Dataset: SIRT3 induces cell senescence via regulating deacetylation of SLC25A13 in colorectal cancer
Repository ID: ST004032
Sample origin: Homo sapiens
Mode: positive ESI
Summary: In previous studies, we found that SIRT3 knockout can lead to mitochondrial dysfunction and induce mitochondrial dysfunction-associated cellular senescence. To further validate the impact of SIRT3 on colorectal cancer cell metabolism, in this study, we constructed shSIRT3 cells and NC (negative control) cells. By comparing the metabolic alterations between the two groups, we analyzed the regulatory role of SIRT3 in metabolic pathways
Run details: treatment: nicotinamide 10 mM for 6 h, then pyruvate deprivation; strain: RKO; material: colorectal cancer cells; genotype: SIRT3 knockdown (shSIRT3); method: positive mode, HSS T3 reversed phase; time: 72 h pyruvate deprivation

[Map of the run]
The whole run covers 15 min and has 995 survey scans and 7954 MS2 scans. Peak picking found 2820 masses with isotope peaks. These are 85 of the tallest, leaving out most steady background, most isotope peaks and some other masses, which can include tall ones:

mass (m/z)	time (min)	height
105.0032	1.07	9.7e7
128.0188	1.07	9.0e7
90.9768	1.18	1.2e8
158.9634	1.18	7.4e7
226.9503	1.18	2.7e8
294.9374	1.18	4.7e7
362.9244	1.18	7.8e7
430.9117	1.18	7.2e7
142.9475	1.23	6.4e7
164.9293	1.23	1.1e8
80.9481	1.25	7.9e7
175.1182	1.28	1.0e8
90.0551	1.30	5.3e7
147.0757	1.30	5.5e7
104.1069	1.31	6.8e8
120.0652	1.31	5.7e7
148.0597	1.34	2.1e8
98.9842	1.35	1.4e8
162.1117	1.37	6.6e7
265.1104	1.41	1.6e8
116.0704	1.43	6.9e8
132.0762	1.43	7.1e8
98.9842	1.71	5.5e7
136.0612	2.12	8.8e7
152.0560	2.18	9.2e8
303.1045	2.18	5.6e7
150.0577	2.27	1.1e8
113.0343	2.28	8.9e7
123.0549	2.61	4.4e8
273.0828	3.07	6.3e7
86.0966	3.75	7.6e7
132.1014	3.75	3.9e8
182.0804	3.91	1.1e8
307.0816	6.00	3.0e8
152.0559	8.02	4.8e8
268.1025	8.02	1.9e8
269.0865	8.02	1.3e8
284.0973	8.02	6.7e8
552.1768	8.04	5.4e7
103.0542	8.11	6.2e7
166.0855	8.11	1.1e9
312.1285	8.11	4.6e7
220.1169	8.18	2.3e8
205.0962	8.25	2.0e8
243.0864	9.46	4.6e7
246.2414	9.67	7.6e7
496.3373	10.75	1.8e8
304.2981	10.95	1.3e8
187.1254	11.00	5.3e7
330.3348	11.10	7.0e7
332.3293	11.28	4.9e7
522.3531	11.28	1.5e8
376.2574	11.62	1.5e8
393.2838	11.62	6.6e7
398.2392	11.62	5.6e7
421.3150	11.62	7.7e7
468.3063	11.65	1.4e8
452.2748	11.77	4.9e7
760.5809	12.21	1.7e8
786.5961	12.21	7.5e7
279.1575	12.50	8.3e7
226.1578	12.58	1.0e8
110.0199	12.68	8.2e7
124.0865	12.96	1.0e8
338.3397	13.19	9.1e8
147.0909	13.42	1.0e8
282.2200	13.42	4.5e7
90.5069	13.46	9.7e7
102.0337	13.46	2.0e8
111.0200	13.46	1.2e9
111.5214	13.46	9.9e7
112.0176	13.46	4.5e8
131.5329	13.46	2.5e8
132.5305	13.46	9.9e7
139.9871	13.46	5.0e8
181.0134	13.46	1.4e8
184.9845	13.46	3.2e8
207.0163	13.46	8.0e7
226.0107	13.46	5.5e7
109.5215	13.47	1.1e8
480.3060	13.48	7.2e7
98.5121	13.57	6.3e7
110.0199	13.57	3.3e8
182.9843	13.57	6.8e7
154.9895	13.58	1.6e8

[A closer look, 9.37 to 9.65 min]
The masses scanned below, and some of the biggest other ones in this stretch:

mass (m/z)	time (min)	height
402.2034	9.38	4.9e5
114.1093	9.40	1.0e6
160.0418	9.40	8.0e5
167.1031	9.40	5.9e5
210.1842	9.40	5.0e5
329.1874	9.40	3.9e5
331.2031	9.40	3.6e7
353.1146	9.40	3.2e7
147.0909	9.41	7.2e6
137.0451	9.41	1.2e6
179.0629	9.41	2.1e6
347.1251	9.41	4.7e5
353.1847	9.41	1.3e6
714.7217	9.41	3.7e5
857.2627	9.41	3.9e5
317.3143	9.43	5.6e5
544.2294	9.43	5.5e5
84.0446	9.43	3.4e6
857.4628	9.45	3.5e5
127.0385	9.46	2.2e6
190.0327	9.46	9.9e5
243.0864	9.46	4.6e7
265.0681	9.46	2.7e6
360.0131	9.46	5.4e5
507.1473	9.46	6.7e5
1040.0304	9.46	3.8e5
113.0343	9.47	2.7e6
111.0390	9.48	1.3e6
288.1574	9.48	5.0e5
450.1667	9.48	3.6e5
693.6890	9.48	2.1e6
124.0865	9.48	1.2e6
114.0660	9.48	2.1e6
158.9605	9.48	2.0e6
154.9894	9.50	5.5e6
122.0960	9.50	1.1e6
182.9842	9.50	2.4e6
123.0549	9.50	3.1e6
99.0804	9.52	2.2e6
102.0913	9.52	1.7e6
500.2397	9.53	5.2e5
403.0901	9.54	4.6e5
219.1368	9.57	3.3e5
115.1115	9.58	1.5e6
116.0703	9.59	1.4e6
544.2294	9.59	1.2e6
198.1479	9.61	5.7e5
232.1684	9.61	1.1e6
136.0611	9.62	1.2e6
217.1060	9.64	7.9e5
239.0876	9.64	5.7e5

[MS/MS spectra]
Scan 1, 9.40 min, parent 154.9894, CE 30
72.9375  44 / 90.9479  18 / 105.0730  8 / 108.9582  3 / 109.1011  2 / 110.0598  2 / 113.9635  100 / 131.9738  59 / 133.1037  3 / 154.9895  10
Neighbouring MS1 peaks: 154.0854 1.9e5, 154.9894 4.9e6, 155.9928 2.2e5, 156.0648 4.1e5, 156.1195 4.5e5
Likely inorganic or metal-containing ion.

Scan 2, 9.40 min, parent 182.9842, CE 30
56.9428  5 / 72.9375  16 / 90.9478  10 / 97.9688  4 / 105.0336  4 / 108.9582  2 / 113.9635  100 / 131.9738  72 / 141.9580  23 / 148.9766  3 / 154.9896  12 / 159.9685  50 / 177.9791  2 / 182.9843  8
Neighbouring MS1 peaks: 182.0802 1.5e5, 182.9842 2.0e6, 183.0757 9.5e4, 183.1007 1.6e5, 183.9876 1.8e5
Likely inorganic or metal-containing ion.

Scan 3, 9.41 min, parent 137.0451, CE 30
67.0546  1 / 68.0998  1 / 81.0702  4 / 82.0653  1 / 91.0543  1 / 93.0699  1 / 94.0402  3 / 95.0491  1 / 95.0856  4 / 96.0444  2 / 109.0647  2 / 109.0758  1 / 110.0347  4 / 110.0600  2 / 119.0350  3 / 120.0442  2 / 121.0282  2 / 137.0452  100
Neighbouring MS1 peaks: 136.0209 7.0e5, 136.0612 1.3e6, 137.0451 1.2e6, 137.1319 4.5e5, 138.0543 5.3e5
Composition C5H5N4O+; not identified further.

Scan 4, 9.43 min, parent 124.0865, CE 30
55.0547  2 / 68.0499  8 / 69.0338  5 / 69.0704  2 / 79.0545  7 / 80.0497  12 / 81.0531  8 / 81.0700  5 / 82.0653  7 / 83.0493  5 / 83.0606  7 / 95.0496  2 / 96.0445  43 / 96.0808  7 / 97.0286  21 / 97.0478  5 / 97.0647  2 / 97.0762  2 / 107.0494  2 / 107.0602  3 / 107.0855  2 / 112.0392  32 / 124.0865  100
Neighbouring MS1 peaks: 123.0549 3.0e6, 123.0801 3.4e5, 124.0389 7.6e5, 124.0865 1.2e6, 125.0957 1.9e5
Ion formula probably C6H10N3+.

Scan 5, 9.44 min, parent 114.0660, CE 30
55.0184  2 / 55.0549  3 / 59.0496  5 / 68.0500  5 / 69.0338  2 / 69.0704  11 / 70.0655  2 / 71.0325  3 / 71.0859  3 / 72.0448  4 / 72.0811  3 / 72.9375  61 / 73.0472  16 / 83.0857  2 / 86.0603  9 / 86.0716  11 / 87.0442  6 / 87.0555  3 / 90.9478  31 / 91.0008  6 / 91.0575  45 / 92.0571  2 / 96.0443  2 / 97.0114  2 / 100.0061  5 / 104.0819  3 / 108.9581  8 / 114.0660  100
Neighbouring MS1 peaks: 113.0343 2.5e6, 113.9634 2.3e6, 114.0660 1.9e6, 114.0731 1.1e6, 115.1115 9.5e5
Ion formula probably C4H8N3O+. The call may need more than this one scan. Some main peaks are unassigned, so the spectrum may be mixed. The spectrum may be mixed.

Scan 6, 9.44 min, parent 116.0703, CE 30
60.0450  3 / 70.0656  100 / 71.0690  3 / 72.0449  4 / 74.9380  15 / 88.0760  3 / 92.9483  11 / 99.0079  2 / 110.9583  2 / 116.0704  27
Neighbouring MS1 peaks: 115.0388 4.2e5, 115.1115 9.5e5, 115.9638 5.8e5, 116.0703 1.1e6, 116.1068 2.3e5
[M+H]+ of C5H9NO2; best candidate, uncertain: Proline, O=C(O)C1CCCN1. Likely class: Carboxylic acids and derivatives.
Peak assignments: 116.0704 precursor | 70.0656 C4H8N+ (loss of CH2O2)
Possible structures for C5H9NO2 [M+H]+ (probability): Proline, O=C(O)C1CCCN1 0.50 | none of these 0.50

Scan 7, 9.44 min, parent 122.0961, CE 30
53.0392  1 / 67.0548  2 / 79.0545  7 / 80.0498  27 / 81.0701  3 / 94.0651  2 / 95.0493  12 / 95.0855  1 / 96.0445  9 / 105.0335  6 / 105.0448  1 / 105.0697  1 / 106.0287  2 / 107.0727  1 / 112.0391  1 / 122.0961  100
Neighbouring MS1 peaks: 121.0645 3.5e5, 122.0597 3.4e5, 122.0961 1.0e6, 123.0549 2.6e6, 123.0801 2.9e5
Ion C8H12N+, likely [M+H]+ of C8H11N; structure open.
Peak assignments: 122.0961 precursor | 95.0855 C7H11+ (loss of HCN) | 94.0651 C6H8N+ (loss of C2H4) | 81.0701 C6H9+ (loss of C2H3N) | 80.0498 C5H6N+ (loss of C3H6) | 79.0545 C6H7+ (loss of C2H5N) | 67.0548 C5H7+ (loss of C3H5N)

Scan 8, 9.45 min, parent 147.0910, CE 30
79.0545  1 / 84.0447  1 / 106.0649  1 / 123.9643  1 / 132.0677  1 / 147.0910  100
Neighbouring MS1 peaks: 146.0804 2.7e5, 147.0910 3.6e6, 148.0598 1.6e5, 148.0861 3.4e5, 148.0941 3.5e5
Composition C9H11N2+; not identified further.
Peak assignments: 147.0910 precursor | 132.0677 C8H8N2+• | 106.0649 C7H8N+ (loss of C2H3N) | 79.0545 C6H7+ (loss of C3H4N2)

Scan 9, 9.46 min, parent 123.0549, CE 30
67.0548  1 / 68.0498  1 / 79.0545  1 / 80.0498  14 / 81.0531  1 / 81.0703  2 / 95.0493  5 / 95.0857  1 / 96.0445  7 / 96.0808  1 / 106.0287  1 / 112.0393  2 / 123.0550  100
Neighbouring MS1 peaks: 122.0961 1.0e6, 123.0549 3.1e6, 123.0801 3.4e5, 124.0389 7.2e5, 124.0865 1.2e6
[M+H]+ of C6H6N2O; best candidate, uncertain: Nicotinamide, NC(=O)c1cccnc1. Likely class: Pyridines and derivatives.
Peak assignments: 123.0550 precursor | 106.0287 C6H4NO+ (loss of NH3) | 96.0445 C5H6NO+ (loss of HCN) | 80.0498 C5H6N+ (loss of HNCO) | 68.0498 C4H6N+ (loss of C2HNO) | 67.0548 C5H7+ (loss of CN2O)
Possible structures for C6H6N2O [M+H]+ (probability): Nicotinamide, NC(=O)c1cccnc1 0.57 | none of these 0.43

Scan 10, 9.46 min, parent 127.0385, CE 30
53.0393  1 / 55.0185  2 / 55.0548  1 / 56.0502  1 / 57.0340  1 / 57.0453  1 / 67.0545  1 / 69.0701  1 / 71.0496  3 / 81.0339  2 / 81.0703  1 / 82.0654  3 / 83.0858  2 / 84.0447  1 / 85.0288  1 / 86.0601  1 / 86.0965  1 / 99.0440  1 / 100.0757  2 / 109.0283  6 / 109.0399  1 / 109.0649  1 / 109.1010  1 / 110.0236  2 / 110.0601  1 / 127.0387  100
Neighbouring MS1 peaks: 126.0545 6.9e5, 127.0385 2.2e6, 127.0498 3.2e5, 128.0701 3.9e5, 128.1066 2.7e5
Neutral losses: H2O to 109.0283, CO to 99.0440, CH2O2 to 81.0339, C2H2O3 to 53.0393. Small ions: 109.0283 C6H5O2+, 99.0440 C5H7O2+, 85.0288 C4H5O2+, 81.0339 C5H5O+, 71.0496 C4H7O+, 67.0545 C5H7+, 57.0340 C3H5O+.

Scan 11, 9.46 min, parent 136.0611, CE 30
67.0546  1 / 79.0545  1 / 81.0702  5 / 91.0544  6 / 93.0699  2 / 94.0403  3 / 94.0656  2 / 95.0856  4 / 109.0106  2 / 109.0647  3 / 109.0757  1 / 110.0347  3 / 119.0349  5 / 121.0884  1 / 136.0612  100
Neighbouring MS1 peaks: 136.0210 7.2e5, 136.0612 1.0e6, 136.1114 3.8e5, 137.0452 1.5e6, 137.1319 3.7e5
Composition C5H6N5+; not identified further. The spectrum may be mixed.

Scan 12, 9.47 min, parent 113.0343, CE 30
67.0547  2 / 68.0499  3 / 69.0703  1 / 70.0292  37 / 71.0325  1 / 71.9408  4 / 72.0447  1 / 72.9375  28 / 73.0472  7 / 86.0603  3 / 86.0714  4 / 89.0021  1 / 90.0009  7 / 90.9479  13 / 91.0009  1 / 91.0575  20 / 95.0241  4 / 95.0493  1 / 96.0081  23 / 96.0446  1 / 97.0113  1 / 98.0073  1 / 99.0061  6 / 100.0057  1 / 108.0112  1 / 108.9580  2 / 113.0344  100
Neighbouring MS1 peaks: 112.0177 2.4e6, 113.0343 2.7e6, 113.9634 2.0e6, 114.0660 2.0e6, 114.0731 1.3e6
[M+H]+ of C4H4N2O2; best candidate, uncertain: Uracil, O=c1cc[nH]c(=O)[nH]1.

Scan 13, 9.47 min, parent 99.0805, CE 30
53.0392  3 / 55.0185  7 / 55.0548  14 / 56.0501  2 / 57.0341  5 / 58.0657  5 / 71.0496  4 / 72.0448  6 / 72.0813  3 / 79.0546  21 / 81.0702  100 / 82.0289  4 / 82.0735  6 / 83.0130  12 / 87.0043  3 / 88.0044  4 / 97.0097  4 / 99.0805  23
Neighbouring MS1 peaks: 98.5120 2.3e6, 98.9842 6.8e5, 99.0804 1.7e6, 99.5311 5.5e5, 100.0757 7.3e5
Ion C6H11O+, likely [M+H]+ of C6H10O; structure open. The spectrum may be mixed.
Peak assignments: 99.0805 precursor | 81.0702 C6H9+ (loss of H2O) | 71.0496 C4H7O+ (loss of C2H4) | 57.0341 C3H5O+ (loss of C3H6) | 55.0548 C4H7+ (loss of C2H4O) | 55.0185 C3H3O+ (loss of C3H8)
Possible structures for C6H10O [M+H]+ (probability): Cyclohexanone, O=C1CCCCC1 0.25 | 3-methylcyclopentanone, CC1CCC(=O)C1 0.08 | 4-hexen-3-one, CC=CC(=O)CC 0.07 | none of these 0.60

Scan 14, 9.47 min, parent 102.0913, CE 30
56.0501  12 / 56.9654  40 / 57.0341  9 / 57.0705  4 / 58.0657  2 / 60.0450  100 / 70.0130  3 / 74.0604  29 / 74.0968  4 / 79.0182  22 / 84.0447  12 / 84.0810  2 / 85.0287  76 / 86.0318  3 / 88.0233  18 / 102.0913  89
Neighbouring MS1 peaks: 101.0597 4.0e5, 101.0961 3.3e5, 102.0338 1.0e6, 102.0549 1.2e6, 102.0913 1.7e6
Composition C5H12NO+; not identified further. The spectrum may be mixed.

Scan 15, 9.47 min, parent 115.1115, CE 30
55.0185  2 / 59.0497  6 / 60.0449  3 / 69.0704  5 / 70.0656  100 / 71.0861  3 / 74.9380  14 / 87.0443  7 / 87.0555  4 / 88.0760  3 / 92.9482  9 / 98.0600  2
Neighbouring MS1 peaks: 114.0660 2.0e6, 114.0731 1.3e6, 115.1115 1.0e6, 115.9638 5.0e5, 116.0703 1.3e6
Small ions: 70.0656 C4H8N+. The spectrum may be mixed.

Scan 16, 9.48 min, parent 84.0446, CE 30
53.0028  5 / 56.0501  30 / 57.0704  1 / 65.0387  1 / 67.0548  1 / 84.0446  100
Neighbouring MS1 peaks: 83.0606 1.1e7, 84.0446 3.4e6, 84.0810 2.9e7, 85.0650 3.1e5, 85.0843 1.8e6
Neutral losses: CO to 56.0501. The spectrum may be mixed.

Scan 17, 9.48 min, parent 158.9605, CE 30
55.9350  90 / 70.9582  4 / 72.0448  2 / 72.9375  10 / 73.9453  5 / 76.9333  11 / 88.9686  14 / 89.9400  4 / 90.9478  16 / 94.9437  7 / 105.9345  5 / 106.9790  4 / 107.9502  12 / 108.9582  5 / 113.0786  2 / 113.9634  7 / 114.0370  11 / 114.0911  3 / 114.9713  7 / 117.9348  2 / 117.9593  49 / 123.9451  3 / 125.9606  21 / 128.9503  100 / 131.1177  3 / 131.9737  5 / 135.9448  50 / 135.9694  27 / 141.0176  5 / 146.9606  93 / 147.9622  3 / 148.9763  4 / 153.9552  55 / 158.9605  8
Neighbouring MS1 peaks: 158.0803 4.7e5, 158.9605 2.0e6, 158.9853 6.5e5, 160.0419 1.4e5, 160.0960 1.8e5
Likely inorganic or metal-containing ion.

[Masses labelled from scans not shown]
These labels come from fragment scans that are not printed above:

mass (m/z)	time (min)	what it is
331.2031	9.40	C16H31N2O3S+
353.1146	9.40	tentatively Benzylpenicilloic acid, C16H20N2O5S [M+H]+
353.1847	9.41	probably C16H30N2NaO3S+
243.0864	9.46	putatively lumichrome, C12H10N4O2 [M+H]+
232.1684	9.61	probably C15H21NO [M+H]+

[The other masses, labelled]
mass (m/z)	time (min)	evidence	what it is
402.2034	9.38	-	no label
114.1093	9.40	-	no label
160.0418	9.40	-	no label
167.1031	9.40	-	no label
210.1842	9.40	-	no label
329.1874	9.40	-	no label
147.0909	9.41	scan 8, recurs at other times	C9H11N2+ (perhaps background, or a peak's tail)
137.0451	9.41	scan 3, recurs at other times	probably C5H5N4O+ (perhaps background, or a peak's tail)
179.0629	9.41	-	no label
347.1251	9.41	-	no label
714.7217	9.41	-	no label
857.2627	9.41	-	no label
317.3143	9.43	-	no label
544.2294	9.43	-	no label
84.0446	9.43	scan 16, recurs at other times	no label (perhaps background, or a peak's tail)
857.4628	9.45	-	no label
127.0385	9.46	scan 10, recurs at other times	no label (perhaps background, or a peak's tail)
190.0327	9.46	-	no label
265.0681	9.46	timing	probably [M+Na]+ of the molecule that gives 243.0864 (putatively lumichrome)
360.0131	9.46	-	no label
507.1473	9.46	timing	probably [2M+Na]+ of the molecule that gives 243.0864 (putatively lumichrome)
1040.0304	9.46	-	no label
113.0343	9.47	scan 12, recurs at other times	tentatively Uracil, C4H4N2O2 [M+H]+ (perhaps background, or a peak's tail)
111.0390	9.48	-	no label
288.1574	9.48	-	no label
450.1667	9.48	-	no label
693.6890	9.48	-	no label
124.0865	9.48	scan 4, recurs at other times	tentatively C6H10N3+ (perhaps background, or a peak's tail)
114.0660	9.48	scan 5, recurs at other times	tentatively C4H8N3O+ (the spectrum may be mixed) (perhaps background, or a peak's tail)
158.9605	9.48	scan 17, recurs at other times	probably an inorganic or metal-containing ion (perhaps background, or a peak's tail)
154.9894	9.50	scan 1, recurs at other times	probably an inorganic or metal-containing ion (perhaps background, or a peak's tail)
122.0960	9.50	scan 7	probably C8H11N [M+H]+
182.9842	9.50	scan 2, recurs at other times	probably an inorganic or metal-containing ion (perhaps background, or a peak's tail)
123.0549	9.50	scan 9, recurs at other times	tentatively Nicotinamide, C6H6N2O [M+H]+ (perhaps background, or a peak's tail)
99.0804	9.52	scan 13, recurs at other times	probably C6H10O [M+H]+ (the spectrum may be mixed) (perhaps background, or a peak's tail)
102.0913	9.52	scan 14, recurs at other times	probably C5H12NO+ (the spectrum may be mixed) (perhaps background, or a peak's tail)
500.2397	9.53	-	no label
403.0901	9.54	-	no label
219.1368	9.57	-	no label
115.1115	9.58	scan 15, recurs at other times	no label (perhaps background, or a peak's tail)
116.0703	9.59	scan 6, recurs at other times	tentatively Proline, C5H9NO2 [M+H]+ (perhaps background, or a peak's tail)
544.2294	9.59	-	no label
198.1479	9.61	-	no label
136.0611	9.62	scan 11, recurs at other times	probably C5H6N5+ (the spectrum may be mixed) (perhaps background, or a peak's tail)
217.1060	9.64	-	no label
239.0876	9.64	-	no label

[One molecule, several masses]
- At 9.46 min, 3 masses probably come from one molecule, putatively lumichrome (C12H10N4O2): 243.0864 [M+H]+, 265.0681 [M+Na]+ and 507.1473 [2M+Na]+.